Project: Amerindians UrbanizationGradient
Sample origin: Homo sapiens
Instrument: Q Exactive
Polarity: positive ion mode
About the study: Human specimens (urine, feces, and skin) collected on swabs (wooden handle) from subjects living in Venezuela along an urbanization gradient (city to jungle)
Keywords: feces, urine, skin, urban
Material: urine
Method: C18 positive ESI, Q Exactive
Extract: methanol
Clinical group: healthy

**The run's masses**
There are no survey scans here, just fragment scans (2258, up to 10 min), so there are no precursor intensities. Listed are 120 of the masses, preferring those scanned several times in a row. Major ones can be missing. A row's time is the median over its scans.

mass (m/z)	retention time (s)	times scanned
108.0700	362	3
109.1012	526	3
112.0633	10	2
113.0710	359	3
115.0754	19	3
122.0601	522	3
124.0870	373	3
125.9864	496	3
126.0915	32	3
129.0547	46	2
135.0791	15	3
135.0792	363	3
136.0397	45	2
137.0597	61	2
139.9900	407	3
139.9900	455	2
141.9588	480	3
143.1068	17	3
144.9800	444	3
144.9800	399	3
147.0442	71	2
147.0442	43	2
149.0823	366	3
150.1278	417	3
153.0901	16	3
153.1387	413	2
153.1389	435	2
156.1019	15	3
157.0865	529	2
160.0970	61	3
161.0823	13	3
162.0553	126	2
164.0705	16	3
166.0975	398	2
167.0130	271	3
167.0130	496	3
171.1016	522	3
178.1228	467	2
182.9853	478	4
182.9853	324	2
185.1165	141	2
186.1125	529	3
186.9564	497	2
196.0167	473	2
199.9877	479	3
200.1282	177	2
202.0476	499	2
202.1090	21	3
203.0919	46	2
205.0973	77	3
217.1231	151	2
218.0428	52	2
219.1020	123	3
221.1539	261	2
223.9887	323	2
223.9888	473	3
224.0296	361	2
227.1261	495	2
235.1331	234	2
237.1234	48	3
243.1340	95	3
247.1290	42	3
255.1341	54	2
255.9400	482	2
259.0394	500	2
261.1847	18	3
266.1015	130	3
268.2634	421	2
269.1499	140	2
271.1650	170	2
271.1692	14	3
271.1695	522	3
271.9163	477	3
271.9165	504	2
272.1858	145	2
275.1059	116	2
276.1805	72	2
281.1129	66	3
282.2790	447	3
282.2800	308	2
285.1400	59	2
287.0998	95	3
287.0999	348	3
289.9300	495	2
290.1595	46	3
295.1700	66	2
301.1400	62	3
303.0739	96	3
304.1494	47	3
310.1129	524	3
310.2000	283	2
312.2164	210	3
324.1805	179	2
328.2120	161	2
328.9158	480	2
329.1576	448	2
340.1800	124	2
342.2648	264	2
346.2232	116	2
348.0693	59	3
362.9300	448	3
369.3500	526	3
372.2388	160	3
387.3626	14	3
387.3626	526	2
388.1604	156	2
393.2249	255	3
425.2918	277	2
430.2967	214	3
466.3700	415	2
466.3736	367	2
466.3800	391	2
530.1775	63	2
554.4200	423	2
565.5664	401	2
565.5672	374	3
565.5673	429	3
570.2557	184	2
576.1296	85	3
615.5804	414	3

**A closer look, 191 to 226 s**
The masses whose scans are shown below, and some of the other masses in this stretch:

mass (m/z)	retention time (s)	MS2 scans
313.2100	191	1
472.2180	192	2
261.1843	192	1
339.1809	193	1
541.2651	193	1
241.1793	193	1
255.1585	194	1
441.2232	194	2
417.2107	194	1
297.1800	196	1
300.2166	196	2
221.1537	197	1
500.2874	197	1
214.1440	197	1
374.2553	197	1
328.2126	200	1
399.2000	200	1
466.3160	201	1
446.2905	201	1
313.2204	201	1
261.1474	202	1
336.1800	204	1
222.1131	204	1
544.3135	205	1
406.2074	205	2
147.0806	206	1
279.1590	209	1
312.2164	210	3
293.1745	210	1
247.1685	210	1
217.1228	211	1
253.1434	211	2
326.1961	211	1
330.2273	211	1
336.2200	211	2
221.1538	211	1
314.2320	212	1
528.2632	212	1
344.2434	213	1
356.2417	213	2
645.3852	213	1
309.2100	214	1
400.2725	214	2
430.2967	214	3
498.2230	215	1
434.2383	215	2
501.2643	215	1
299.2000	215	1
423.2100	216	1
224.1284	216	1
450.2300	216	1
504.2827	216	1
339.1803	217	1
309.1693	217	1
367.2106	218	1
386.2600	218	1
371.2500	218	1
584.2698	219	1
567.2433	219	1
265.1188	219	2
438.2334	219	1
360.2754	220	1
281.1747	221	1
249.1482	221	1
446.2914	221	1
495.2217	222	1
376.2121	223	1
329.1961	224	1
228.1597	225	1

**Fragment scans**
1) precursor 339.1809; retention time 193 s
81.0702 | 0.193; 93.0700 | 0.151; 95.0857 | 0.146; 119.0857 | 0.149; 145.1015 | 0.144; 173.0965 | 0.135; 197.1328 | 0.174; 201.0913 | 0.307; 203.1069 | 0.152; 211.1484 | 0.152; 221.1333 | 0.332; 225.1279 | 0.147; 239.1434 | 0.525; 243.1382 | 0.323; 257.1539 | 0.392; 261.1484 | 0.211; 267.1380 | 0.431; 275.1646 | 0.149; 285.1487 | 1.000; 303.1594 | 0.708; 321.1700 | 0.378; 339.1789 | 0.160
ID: C18H27O6+; most likely C18H26O6 as [M+H]+. No structure assigned.
Assigned peaks:
- m/z 81.0702 C6H9+
- m/z 93.0700 C7H9+
- m/z 95.0857 C7H11+
- m/z 119.0857 C9H11+
- m/z 145.1015 C11H13+
- m/z 173.0965 C12H13O+
- m/z 197.1328 C15H17+
- m/z 203.1069 C13H15O2+
- m/z 211.1484 C16H19+
- m/z 221.1333 C17H17+
- m/z 225.1279 C16H17O+
- m/z 239.1434 C17H19O+
- m/z 243.1382 C16H19O2+
- m/z 257.1539 C17H21O2+
- m/z 261.1484 C16H21O3+ loss of C2H6O3
- m/z 267.1380 C18H19O2+
- m/z 275.1646 C17H23O3+ loss of CH2O2 + H2O
- m/z 285.1487 C18H21O3+ loss of 3 H2O
- m/z 303.1594 C18H23O4+ loss of 2 H2O
- m/z 321.1700 C18H25O5+ loss of H2O
- m/z 339.1789 precursor

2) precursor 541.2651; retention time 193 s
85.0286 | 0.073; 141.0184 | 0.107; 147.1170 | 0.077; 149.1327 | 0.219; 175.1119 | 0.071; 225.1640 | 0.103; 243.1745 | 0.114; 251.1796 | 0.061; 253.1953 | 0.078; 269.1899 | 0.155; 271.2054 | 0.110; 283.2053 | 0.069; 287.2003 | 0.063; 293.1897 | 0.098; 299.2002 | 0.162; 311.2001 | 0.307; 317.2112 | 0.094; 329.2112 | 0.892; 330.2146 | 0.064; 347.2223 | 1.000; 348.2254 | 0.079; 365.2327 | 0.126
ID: [M+H]+ of C27H40O11; a weak lead is CC12CCC(OC3OC(C(=O)O)C(O)C(O)C3O)CC1CCC1C2C(=O)CC2(C)C1CCC2(O)C(=O)CO or something close to it.
Assigned peaks:
- m/z 85.0286 C4H5O2+
- m/z 141.0184 C6H5O4+
- m/z 147.1170 C11H15+
- m/z 149.1327 C11H17+
- m/z 175.1119 C12H15O+
- m/z 225.1640 C17H21+
- m/z 243.1745 C17H23O+
- m/z 251.1796 C19H23+
- m/z 253.1953 C19H25+
- m/z 269.1899 C19H25O+
- m/z 271.2054 C19H27O+
- m/z 283.2053 C20H27O+
- m/z 287.2003 C19H27O2+
- m/z 293.1897 C21H25O+
- m/z 299.2002 C20H27O2+
- m/z 311.2001 C21H27O2+
- m/z 317.2112 C20H29O3+
- m/z 329.2112 C21H29O3+
- m/z 347.2223 C21H31O4+
- m/z 365.2327 C21H33O5+
Ranked candidates for C27H40O11 [M+H]+:
- CC12CCC(OC3OC(C(=O)O)C(O)C(O)C3O)CC1CCC1C2C(=O)CC2(C)C1CCC2(O)C(=O)CO (0.33)
- CC12CCC(O)CC1CCC1C2C(=O)CC2(C)C1CCC2(O)C(=O)COC1OC(C(=O)O)C(O)C(O)C1O (0.23)
- something else (0.44)

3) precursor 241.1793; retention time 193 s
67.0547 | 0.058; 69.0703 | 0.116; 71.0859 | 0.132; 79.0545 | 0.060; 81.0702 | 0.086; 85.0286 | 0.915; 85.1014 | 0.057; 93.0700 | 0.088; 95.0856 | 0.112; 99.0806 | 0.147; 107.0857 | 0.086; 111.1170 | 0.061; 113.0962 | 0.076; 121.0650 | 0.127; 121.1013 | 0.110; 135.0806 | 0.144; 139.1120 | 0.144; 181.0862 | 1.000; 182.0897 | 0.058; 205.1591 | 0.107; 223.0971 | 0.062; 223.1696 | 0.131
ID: Composition C14H25O3+; not identified further.
Assigned peaks:
- m/z 67.0547 C5H7+
- m/z 69.0703 C5H9+
- m/z 71.0859 C5H11+
- m/z 79.0545 C6H7+
- m/z 81.0702 C6H9+
- m/z 85.0286 C4H5O2+
- m/z 85.1014 C6H13+
- m/z 93.0700 C7H9+
- m/z 95.0856 C7H11+
- m/z 99.0806 C6H11O+
- m/z 107.0857 C8H11+
- m/z 111.1170 C8H15+
- m/z 113.0962 C7H13O+
- m/z 121.0650 C8H9O+
- m/z 121.1013 C9H13+
- m/z 139.1120 C9H15O+
- m/z 205.1591 C14H21O+ loss of 2 H2O
- m/z 223.1696 C14H23O2+ loss of H2O

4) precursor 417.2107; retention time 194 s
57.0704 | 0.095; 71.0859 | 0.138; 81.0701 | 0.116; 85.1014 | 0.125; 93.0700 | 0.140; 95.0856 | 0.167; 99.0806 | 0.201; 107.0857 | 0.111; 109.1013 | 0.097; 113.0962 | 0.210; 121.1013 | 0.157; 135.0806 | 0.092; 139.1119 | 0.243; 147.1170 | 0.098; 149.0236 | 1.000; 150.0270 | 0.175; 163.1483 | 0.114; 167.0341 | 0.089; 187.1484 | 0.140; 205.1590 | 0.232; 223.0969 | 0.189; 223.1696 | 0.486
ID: Ion formula probably C20H33O9+.
Assigned peaks:
- m/z 57.0704 C4H9+
- m/z 71.0859 C5H11+
- m/z 81.0701 C6H9+
- m/z 85.1014 C6H13+
- m/z 93.0700 C7H9+
- m/z 95.0856 C7H11+
- m/z 99.0806 C6H11O+
- m/z 107.0857 C8H11+
- m/z 109.1013 C8H13+
- m/z 113.0962 C7H13O+
- m/z 121.1013 C9H13+
- m/z 135.0806 C9H11O+
- m/z 139.1119 C9H15O+
- m/z 147.1170 C11H15+
- m/z 149.0236 C8H5O3+
- m/z 163.1483 C12H19+
- m/z 167.0341 C8H7O4+
- m/z 187.1484 C14H19+
- m/z 205.1590 C14H21O+
- m/z 223.0969 C12H15O4+
- m/z 223.1696 C14H23O2+

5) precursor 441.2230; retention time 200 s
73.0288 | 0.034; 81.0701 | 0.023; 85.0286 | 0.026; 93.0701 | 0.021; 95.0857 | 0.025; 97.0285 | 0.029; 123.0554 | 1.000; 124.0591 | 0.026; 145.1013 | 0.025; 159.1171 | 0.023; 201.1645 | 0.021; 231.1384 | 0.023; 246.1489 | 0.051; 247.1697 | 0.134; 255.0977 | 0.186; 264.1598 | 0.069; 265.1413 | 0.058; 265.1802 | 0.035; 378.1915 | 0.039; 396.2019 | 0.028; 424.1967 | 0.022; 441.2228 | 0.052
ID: Composition C21H33N2O8+; not identified further.
Assigned peaks:
- m/z 123.0554 C6H7N2O+
- m/z 246.1489 C15H20NO2+
- m/z 247.1697 C16H23O2+
- m/z 255.0977 C11H15N2O5+
- m/z 264.1598 C15H22NO3+
- m/z 265.1413 C10H21N2O6+
- m/z 441.2228 precursor

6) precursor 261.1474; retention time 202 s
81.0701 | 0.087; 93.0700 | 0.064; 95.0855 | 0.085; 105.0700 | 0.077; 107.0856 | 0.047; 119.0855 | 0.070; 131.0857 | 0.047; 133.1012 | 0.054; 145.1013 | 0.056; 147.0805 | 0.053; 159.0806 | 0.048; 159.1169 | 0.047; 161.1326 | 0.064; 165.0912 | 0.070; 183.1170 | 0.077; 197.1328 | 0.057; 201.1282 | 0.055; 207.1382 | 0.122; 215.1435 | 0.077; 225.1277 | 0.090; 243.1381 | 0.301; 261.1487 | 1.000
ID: Ion formula probably C16H21O3+.
Assigned peaks:
- m/z 81.0701 C6H9+
- m/z 93.0700 C7H9+
- m/z 95.0855 C7H11+
- m/z 105.0700 C8H9+
- m/z 107.0856 C8H11+
- m/z 119.0855 C9H11+
- m/z 131.0857 C10H11+
- m/z 133.1012 C10H13+
- m/z 145.1013 C11H13+
- m/z 147.0805 C10H11O+
- m/z 159.0806 C11H11O+
- m/z 159.1169 C12H15+
- m/z 161.1326 C12H17+
- m/z 165.0912 C10H13O2+ loss of C6H8O
- m/z 183.1170 C14H15+ loss of C2H6O3
- m/z 197.1328 C15H17+ loss of CH2O2 + H2O
- m/z 201.1282 C14H17O+ loss of C2H4O2
- m/z 207.1382 C13H19O2+ loss of C3H2O
- m/z 215.1435 C15H19O+ loss of CH2O2
- m/z 225.1277 C16H17O+ loss of 2 H2O
- m/z 243.1381 C16H19O2+ loss of H2O
- m/z 261.1487 precursor

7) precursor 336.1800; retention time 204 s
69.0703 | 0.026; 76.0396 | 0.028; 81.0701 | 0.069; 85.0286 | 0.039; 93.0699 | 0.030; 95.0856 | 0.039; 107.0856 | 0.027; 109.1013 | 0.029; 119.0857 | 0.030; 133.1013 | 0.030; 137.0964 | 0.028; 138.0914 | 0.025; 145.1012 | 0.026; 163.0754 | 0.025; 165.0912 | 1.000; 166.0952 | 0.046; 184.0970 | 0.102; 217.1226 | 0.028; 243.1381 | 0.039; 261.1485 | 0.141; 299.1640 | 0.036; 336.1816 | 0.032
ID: C18H26NO5+; most likely C18H25NO5 as [M+H]+. No structure assigned.
Assigned peaks:
- m/z 81.0701 C6H9+
- m/z 165.0912 C10H13O2+
- m/z 184.0970 C9H14NO3+
- m/z 261.1485 C16H21O3+ loss of C2H5NO2
- m/z 336.1816 precursor
Ranked candidates for C18H25NO5 [M+H]+:
- alpha-CEHC glycine, Cc1c(C)c2c(c(C)c1O)CCC(C)(CCC(=O)NCC(=O)O)O2 (0.47)
- something else (0.53)

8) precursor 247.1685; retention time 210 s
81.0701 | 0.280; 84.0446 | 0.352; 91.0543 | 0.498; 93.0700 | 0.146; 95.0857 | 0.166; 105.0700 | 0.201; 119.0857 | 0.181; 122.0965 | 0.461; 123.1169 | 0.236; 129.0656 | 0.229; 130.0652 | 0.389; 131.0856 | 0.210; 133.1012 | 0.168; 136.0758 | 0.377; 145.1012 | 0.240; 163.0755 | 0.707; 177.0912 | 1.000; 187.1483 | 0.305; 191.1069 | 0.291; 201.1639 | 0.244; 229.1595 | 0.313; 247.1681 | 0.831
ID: Composition C16H23O2+; not identified further.
Assigned peaks:
- m/z 81.0701 C6H9+
- m/z 91.0543 C7H7+
- m/z 93.0700 C7H9+
- m/z 95.0857 C7H11+
- m/z 105.0700 C8H9+
- m/z 119.0857 C9H11+
- m/z 123.1169 C9H15+
- m/z 131.0856 C10H11+
- m/z 133.1012 C10H13+
- m/z 145.1012 C11H13+
- m/z 163.0755 C10H11O2+ loss of C6H12
- m/z 177.0912 C11H13O2+ loss of C5H10
- m/z 187.1483 C14H19+ loss of C2H4O2
- m/z 191.1069 C12H15O2+ loss of C4H8
- m/z 201.1639 C15H21+ loss of CH2O2
- m/z 229.1595 C16H21O+ loss of H2O
- m/z 247.1681 precursor

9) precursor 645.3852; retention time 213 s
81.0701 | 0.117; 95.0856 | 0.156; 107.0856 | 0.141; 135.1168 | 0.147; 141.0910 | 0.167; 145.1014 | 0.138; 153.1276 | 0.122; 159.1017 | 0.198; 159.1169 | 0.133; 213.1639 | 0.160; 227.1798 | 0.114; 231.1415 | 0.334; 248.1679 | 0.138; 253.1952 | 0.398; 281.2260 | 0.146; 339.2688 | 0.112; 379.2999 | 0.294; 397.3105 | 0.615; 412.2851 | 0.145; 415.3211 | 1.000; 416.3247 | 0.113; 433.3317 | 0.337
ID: Ion formula probably C33H57O12+.
Assigned peaks:
- m/z 81.0701 C6H9+
- m/z 95.0856 C7H11+
- m/z 107.0856 C8H11+
- m/z 135.1168 C10H15+
- m/z 141.0910 C8H13O2+
- m/z 145.1014 C11H13+
- m/z 153.1276 C10H17O+
- m/z 159.1017 C8H15O3+
- m/z 159.1169 C12H15+
- m/z 213.1639 C16H21+
- m/z 227.1798 C17H23+
- m/z 253.1952 C19H25+
- m/z 281.2260 C21H29+
- m/z 339.2688 C24H35O+
- m/z 415.3211 C27H43O3+
- m/z 433.3317 C27H45O4+

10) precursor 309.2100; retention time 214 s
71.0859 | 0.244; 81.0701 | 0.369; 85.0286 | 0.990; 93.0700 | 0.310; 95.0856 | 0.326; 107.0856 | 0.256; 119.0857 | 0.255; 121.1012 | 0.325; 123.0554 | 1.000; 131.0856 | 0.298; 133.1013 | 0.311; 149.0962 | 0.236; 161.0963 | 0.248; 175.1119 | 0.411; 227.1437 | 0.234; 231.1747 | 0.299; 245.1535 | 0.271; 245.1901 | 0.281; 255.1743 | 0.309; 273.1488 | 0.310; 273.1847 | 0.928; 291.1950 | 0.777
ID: Fragments with one fitting formula: 133.1013 C10H13+, 131.0856 C10H11+, 121.1012 C9H13+, 119.0857 C9H11+, 107.0856 C8H11+, 95.0856 C7H11+, 93.0700 C7H9+, 85.0286 C4H5O2+, 81.0701 C6H9+, 71.0859 C5H11+. No confident formula. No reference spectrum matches.

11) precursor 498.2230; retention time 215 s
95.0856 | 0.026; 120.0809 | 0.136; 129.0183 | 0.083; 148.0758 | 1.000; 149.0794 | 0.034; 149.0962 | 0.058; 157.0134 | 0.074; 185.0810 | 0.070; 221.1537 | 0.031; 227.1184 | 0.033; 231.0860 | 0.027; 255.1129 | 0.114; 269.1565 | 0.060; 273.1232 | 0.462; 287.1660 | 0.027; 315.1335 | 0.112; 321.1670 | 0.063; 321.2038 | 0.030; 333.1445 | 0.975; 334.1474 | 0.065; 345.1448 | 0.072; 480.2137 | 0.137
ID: C26H32N3O7+; most likely C26H31N3O7 as [M+H]+. No structure assigned.
Assigned peaks:
- m/z 120.0809 C8H10N+
- m/z 129.0183 C5H5O4+
- m/z 148.0758 C9H10NO+
- m/z 149.0962 C10H13O+
- m/z 157.0134 C6H5O5+
- m/z 185.0810 C9H13O4+
- m/z 255.1129 C15H15N2O2+
- m/z 273.1232 C15H17N2O3+
- m/z 315.1335 C17H19N2O4+
- m/z 321.1670 C13H25N2O7+
- m/z 333.1445 C17H21N2O5+
- m/z 345.1448 C18H21N2O5+
- m/z 480.2137 C26H30N3O6+ loss of H2O

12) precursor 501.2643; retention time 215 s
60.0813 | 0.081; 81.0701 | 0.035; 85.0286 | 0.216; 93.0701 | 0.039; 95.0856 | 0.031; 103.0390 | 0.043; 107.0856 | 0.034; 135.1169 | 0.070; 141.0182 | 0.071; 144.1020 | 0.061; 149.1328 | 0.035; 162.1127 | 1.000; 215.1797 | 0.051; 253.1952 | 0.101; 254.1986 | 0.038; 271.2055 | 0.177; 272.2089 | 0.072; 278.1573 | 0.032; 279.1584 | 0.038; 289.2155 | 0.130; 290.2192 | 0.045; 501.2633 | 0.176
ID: Fragments with one fitting formula: 135.1169 C10H15+, 85.0286 C4H5O2+, 60.0813 C3H10N+. No confident formula. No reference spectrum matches.

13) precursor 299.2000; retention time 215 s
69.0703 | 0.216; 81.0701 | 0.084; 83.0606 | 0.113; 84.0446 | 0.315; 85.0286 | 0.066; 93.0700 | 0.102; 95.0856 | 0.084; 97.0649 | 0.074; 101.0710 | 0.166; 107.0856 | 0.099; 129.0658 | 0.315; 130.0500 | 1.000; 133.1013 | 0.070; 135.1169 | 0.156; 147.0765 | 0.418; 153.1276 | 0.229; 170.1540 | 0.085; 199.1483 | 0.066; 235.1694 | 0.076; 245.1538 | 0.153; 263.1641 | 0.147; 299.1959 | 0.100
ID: Fragments with one fitting formula: 135.1169 C10H15+, 133.1013 C10H13+, 107.0856 C8H11+, 95.0856 C7H11+, 93.0700 C7H9+, 85.0286 C4H5O2+, 84.0446 C4H6NO+, 83.0606 C4H7N2+, 81.0701 C6H9+, 69.0703 C5H9+. No confident formula. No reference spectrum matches.

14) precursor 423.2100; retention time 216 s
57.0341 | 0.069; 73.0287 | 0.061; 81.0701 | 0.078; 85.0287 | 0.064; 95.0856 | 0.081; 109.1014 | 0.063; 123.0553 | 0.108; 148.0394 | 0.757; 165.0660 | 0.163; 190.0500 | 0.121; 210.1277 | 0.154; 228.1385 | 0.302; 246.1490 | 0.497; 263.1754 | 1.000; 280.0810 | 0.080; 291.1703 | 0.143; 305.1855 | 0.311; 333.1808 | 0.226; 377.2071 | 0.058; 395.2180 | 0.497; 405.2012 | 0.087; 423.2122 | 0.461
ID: Fragments with one fitting formula: 109.1014 C8H13+, 95.0856 C7H11+, 85.0287 C4H5O2+, 81.0701 C6H9+, 73.0287 C3H5O2+, 57.0341 C3H5O+. No confident formula. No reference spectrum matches.

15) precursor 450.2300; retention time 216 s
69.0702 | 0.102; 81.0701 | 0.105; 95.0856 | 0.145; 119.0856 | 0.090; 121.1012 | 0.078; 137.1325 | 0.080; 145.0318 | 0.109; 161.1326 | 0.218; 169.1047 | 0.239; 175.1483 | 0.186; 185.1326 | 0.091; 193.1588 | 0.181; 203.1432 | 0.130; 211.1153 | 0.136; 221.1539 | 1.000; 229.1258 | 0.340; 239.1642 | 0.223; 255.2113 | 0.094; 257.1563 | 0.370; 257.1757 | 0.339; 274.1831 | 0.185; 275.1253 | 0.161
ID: Fragments with one fitting formula: 161.1326 C12H17+, 137.1325 C10H17+, 121.1012 C9H13+, 119.0856 C9H11+, 95.0856 C7H11+, 81.0701 C6H9+, 69.0702 C5H9+. Tentative formulas, best first: C24H36NO5S+, score 0.21. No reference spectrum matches.

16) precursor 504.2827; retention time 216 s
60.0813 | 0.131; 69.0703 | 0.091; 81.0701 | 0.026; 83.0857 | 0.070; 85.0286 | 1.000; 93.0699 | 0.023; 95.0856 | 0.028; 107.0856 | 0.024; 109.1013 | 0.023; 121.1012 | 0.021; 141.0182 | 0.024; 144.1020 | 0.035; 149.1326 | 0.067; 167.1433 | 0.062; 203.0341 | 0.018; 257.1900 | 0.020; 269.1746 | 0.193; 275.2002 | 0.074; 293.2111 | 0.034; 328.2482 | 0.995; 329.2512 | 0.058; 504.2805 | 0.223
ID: Ion formula probably C24H42NO10+. A better scan would help confirm this.
Assigned peaks:
- m/z 60.0813 C3H10N+
- m/z 69.0703 C5H9+
- m/z 83.0857 C6H11+
- m/z 85.0286 C4H5O2+
- m/z 149.1326 C11H17+
- m/z 167.1433 C11H19O+
- m/z 269.1746 C15H25O4+
- m/z 275.2002 C18H27O2+
- m/z 328.2482 C18H34NO4+
- m/z 504.2805 precursor

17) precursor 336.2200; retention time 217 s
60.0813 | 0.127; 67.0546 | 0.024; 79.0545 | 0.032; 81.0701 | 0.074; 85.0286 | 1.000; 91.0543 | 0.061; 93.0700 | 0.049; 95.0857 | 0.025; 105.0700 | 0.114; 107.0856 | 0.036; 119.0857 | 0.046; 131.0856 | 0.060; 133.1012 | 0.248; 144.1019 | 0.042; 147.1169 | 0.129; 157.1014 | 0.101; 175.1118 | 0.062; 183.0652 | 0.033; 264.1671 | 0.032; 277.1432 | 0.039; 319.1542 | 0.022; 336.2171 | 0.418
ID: C19H30NO4+; most likely C19H29NO4 as [M+H]+. No structure assigned.
Assigned peaks:
- m/z 60.0813 C3H10N+
- m/z 81.0701 C6H9+
- m/z 85.0286 C4H5O2+
- m/z 91.0543 C7H7+
- m/z 93.0700 C7H9+
- m/z 105.0700 C8H9+
- m/z 119.0857 C9H11+
- m/z 131.0856 C10H11+
- m/z 133.1012 C10H13+
- m/z 144.1019 C7H14NO2+
- m/z 147.1169 C11H15+
- m/z 157.1014 C12H13+
- m/z 175.1118 C12H15O+
- m/z 336.2171 precursor

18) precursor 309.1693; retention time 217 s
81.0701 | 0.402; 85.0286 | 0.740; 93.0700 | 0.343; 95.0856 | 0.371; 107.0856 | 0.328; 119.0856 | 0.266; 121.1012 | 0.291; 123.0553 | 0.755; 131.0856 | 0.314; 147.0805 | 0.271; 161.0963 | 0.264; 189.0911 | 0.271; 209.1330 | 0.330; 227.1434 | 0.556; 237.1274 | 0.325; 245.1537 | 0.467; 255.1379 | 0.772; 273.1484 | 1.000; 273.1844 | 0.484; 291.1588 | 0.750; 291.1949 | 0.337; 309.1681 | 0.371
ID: Composition C17H25O5+; not identified further.
Assigned peaks:
- m/z 81.0701 C6H9+
- m/z 85.0286 C4H5O2+
- m/z 93.0700 C7H9+
- m/z 95.0856 C7H11+
- m/z 107.0856 C8H11+
- m/z 119.0856 C9H11+
- m/z 121.1012 C9H13+
- m/z 131.0856 C10H11+
- m/z 147.0805 C10H11O+
- m/z 161.0963 C11H13O+
- m/z 189.0911 C12H13O2+
- m/z 209.1330 C16H17+
- m/z 227.1434 C16H19O+
- m/z 237.1274 C17H17O+
- m/z 245.1537 C16H21O2+ loss of CH2O2 + H2O
- m/z 255.1379 C17H19O2+ loss of 3 H2O
- m/z 273.1484 C17H21O3+ loss of 2 H2O
- m/z 291.1588 C17H23O4+ loss of H2O
- m/z 309.1681 precursor
Ranked candidates:
- C=CCC1C(=O)OC2OC3(C)CCC4C(C)CCC1C24OO3 as [M+H]+ (0.06)
- CC1C(O)C(CC(=O)O)C(=O)C2(C)C3CC(C)(C)C3C(O)C12O as [M+H-H2O]+ (0.04)
- something else (0.90)

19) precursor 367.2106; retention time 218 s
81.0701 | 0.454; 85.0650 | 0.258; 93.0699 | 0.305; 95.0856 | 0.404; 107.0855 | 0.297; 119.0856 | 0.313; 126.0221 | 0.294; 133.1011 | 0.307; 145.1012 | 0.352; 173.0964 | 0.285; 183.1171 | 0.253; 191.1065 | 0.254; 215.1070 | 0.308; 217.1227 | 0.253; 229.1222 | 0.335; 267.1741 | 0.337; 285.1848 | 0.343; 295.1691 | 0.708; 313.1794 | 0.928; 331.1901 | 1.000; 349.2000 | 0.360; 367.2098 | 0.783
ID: Ion formula probably C20H31O6+.
Assigned peaks:
- m/z 81.0701 C6H9+
- m/z 85.0650 C5H9O+
- m/z 93.0699 C7H9+
- m/z 95.0856 C7H11+
- m/z 107.0855 C8H11+
- m/z 119.0856 C9H11+
- m/z 133.1011 C10H13+
- m/z 145.1012 C11H13+
- m/z 173.0964 C12H13O+
- m/z 183.1171 C14H15+
- m/z 191.1065 C12H15O2+
- m/z 217.1227 C14H17O2+
- m/z 267.1741 C19H23O+
- m/z 285.1848 C19H25O2+
- m/z 295.1691 C20H23O2+
- m/z 313.1794 C20H25O3+ loss of 3 H2O
- m/z 331.1901 C20H27O4+ loss of 2 H2O
- m/z 349.2000 C20H29O5+ loss of H2O
- m/z 367.2098 precursor

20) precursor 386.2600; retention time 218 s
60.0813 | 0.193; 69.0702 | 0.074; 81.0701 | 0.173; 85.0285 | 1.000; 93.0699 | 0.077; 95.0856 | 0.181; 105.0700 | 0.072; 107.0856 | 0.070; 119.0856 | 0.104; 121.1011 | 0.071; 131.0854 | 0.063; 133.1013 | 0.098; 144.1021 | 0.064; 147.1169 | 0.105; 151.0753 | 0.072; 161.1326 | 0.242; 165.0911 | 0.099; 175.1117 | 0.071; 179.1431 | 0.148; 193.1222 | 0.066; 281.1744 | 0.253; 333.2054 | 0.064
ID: Fragments with one fitting formula: 161.1326 C12H17+, 147.1169 C11H15+, 133.1013 C10H13+, 131.0854 C10H11+, 121.1011 C9H13+, 119.0856 C9H11+, 107.0856 C8H11+, 105.0700 C8H9+, 95.0856 C7H11+, 93.0699 C7H9+, 85.0285 C4H5O2+, 81.0701 C6H9+, 69.0702 C5H9+, 60.0813 C3H10N+. No confident formula. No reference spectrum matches.

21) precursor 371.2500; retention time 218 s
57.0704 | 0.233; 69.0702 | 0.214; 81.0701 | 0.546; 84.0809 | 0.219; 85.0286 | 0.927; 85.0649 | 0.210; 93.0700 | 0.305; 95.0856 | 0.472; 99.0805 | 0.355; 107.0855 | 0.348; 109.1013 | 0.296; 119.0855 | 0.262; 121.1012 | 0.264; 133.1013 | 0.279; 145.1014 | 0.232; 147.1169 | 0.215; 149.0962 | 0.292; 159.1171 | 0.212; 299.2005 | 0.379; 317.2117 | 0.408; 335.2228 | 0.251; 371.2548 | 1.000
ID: Fragments with one fitting formula: 159.1171 C12H15+, 147.1169 C11H15+, 145.1014 C11H13+, 133.1013 C10H13+, 121.1012 C9H13+, 119.0855 C9H11+, 109.1013 C8H13+, 107.0855 C8H11+, 95.0856 C7H11+, 93.0700 C7H9+, 85.0286 C4H5O2+, 84.0809 C5H10N+, 81.0701 C6H9+, 69.0702 C5H9+, 57.0704 C4H9+. No confident formula. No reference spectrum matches.

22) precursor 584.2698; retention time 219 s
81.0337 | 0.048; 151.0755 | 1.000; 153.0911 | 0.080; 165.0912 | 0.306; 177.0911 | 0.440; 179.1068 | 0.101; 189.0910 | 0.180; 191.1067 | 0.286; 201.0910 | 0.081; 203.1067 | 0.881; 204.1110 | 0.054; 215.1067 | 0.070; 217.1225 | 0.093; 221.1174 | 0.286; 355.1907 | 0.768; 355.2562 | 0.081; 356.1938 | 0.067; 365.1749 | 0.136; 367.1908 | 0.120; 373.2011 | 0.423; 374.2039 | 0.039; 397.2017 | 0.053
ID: C28H42NO12+; most likely C28H38O12 as [M+NH4]+. No structure assigned. Class: Lignan glycosides.
Assigned peaks:
- m/z 81.0337 C5H5O+
- m/z 151.0755 C9H11O2+
- m/z 153.0911 C9H13O2+
- m/z 165.0912 C10H13O2+
- m/z 177.0911 C11H13O2+
- m/z 179.1068 C11H15O2+
- m/z 189.0910 C12H13O2+
- m/z 191.1067 C12H15O2+
- m/z 201.0910 C13H13O2+
- m/z 203.1067 C13H15O2+
- m/z 215.1067 C14H15O2+
- m/z 217.1225 C14H17O2+
- m/z 221.1174 C13H17O3+
- m/z 355.1907 C22H27O4+
- m/z 373.2011 C22H29O5+

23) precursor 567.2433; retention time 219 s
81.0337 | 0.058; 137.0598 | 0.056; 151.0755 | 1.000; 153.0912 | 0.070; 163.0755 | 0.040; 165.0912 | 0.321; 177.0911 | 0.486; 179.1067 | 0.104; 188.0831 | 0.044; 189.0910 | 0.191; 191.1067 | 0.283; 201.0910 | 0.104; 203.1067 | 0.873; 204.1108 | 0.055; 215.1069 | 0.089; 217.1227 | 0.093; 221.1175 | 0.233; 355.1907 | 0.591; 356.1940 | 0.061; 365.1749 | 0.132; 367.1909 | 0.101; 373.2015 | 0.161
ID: Appears at about the same time as scan 22, and together they fit one molecule, C28H38O12, as [M+NH4]+ there and [M+H]+ here. So this ion is probably C28H39O12+.
Assigned peaks:
- m/z 81.0337 C5H5O+
- m/z 137.0598 C8H9O2+
- m/z 151.0755 C9H11O2+
- m/z 153.0912 C9H13O2+
- m/z 165.0912 C10H13O2+
- m/z 177.0911 C11H13O2+
- m/z 179.1067 C11H15O2+
- m/z 189.0910 C12H13O2+
- m/z 191.1067 C12H15O2+
- m/z 201.0910 C13H13O2+
- m/z 203.1067 C13H15O2+
- m/z 215.1069 C14H15O2+
- m/z 217.1227 C14H17O2+
- m/z 221.1175 C13H17O3+
- m/z 355.1907 C22H27O4+
- m/z 367.1909 C23H27O4+
- m/z 373.2015 C22H29O5+

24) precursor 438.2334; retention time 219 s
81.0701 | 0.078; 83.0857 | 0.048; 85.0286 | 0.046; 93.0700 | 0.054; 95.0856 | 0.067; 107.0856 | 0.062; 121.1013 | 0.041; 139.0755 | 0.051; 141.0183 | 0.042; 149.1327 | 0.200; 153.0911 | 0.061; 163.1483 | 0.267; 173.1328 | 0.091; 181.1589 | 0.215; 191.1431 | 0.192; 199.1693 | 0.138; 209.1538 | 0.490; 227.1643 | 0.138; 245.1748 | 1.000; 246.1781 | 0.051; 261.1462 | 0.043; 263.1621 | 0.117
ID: C19H36NO10+; most likely C19H32O10 as [M+NH4]+. No structure assigned. A better scan would help confirm this.
Assigned peaks:
- m/z 81.0701 C6H9+
- m/z 83.0857 C6H11+
- m/z 85.0286 C4H5O2+
- m/z 93.0700 C7H9+
- m/z 95.0856 C7H11+
- m/z 107.0856 C8H11+
- m/z 121.1013 C9H13+
- m/z 139.0755 C8H11O2+
- m/z 141.0183 C6H5O4+
- m/z 149.1327 C11H17+
- m/z 153.0911 C9H13O2+
- m/z 163.1483 C12H19+
- m/z 173.1328 C13H17+
- m/z 181.1589 C12H21O+
- m/z 191.1431 C13H19O+
- m/z 199.1693 C12H23O2+
- m/z 209.1538 C13H21O2+
- m/z 227.1643 C13H23O3+
- m/z 245.1748 C13H25O4+

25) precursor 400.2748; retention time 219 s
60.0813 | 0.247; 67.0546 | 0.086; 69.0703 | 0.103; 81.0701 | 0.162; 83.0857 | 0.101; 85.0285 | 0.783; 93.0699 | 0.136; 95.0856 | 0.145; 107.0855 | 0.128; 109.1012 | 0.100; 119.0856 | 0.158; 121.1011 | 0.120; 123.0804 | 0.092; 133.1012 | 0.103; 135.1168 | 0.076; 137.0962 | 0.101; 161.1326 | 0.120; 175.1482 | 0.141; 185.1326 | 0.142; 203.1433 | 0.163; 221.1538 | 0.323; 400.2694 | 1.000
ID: Fragments with one fitting formula: 161.1326 C12H17+, 135.1168 C10H15+, 133.1012 C10H13+, 121.1011 C9H13+, 119.0856 C9H11+, 109.1012 C8H13+, 107.0855 C8H11+, 95.0856 C7H11+, 93.0699 C7H9+, 85.0285 C4H5O2+, 83.0857 C6H11+, 81.0701 C6H9+, 69.0703 C5H9+, 67.0546 C5H7+, 60.0813 C3H10N+. No confident formula. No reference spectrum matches.

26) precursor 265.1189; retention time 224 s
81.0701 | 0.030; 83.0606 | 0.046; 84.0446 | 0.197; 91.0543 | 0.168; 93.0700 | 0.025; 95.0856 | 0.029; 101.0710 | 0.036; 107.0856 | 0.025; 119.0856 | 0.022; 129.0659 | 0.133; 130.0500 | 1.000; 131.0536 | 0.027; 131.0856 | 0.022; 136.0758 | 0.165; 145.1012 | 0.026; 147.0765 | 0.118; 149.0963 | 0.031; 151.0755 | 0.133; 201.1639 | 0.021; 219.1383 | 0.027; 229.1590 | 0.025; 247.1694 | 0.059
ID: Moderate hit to Phenylacetylglutamine, NC(=O)CCC(NC(=O)Cc1ccccc1)C(=O)O; C13H16N2O4 as [M+H]+. The formula is firmer than the structure.
Assigned peaks:
- m/z 83.0606 C4H7N2+
- m/z 84.0446 C4H6NO+
- m/z 91.0543 C7H7+
- m/z 101.0710 C4H9N2O+
- m/z 129.0659 C5H9N2O2+
- m/z 130.0500 C5H8NO3+
- m/z 136.0758 C8H10NO+
- m/z 147.0765 C5H11N2O3+

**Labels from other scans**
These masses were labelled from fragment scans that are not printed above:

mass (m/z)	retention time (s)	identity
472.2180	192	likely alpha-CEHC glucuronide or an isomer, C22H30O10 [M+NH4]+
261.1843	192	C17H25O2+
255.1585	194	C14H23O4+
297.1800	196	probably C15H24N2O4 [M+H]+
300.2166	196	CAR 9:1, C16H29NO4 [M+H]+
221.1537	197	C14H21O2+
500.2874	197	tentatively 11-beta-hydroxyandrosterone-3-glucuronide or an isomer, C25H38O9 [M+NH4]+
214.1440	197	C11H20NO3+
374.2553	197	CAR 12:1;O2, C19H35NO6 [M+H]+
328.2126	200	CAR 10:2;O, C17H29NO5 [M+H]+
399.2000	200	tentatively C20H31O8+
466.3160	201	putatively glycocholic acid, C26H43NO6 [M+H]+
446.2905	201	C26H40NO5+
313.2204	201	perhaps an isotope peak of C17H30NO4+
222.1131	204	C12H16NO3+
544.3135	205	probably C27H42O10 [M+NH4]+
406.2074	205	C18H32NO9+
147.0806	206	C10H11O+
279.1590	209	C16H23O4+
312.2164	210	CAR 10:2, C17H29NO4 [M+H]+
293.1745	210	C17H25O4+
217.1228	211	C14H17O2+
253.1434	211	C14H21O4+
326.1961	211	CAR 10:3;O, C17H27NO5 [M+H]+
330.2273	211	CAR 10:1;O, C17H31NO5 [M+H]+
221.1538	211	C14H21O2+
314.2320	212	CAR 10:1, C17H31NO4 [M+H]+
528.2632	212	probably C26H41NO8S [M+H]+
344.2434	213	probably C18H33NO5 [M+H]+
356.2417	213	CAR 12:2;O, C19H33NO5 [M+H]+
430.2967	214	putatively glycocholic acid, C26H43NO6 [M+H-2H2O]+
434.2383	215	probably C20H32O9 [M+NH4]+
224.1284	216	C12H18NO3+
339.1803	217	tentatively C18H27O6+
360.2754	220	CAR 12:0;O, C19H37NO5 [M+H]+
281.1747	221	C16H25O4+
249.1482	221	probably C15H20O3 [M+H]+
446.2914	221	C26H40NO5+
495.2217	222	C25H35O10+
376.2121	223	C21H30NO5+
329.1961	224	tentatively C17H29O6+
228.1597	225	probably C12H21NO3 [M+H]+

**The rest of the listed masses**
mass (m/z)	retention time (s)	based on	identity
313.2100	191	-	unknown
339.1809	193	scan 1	probably C18H26O6 [M+H]+
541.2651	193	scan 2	tentatively CC12CCC(OC3OC(C(=O)O)C(O)C(O)C3O)CC1CCC1C2C(=O)CC2(C)C1CCC2(O)C(=O)CO or an isomer, C27H40O11 [M+H]+
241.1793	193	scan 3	C14H25O3+
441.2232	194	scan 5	C21H33N2O8+
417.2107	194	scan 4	tentatively C20H33O9+
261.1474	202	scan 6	tentatively C16H21O3+
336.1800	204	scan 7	probably C18H25NO5 [M+H]+
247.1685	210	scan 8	C16H23O2+
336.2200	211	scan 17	probably C19H29NO4 [M+H]+
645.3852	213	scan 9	tentatively C33H57O12+
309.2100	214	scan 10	unknown
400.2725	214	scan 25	unknown
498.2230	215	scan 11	probably C26H31N3O7 [M+H]+
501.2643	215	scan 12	unknown
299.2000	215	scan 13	unknown
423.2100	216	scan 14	unknown
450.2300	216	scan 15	unknown
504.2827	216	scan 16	tentatively C24H42NO10+
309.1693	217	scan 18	C17H25O5+
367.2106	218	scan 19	tentatively C20H31O6+
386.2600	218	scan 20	unknown
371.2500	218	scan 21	unknown
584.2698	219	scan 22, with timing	probably [M+NH4]+ of the molecule that gives 567.2433 (C28H38O12)
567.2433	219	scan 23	probably C28H38O12 [M+H]+
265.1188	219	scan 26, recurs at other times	tentatively Phenylacetylglutamine or an isomer, C13H16N2O4 [M+H]+ (perhaps background, or a peak's tail)
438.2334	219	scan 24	probably C19H32O10 [M+NH4]+

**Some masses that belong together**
- At 219 s, 2 masses probably come from one molecule, C28H38O12: 567.2433 [M+H]+ and 584.2698 [M+NH4]+.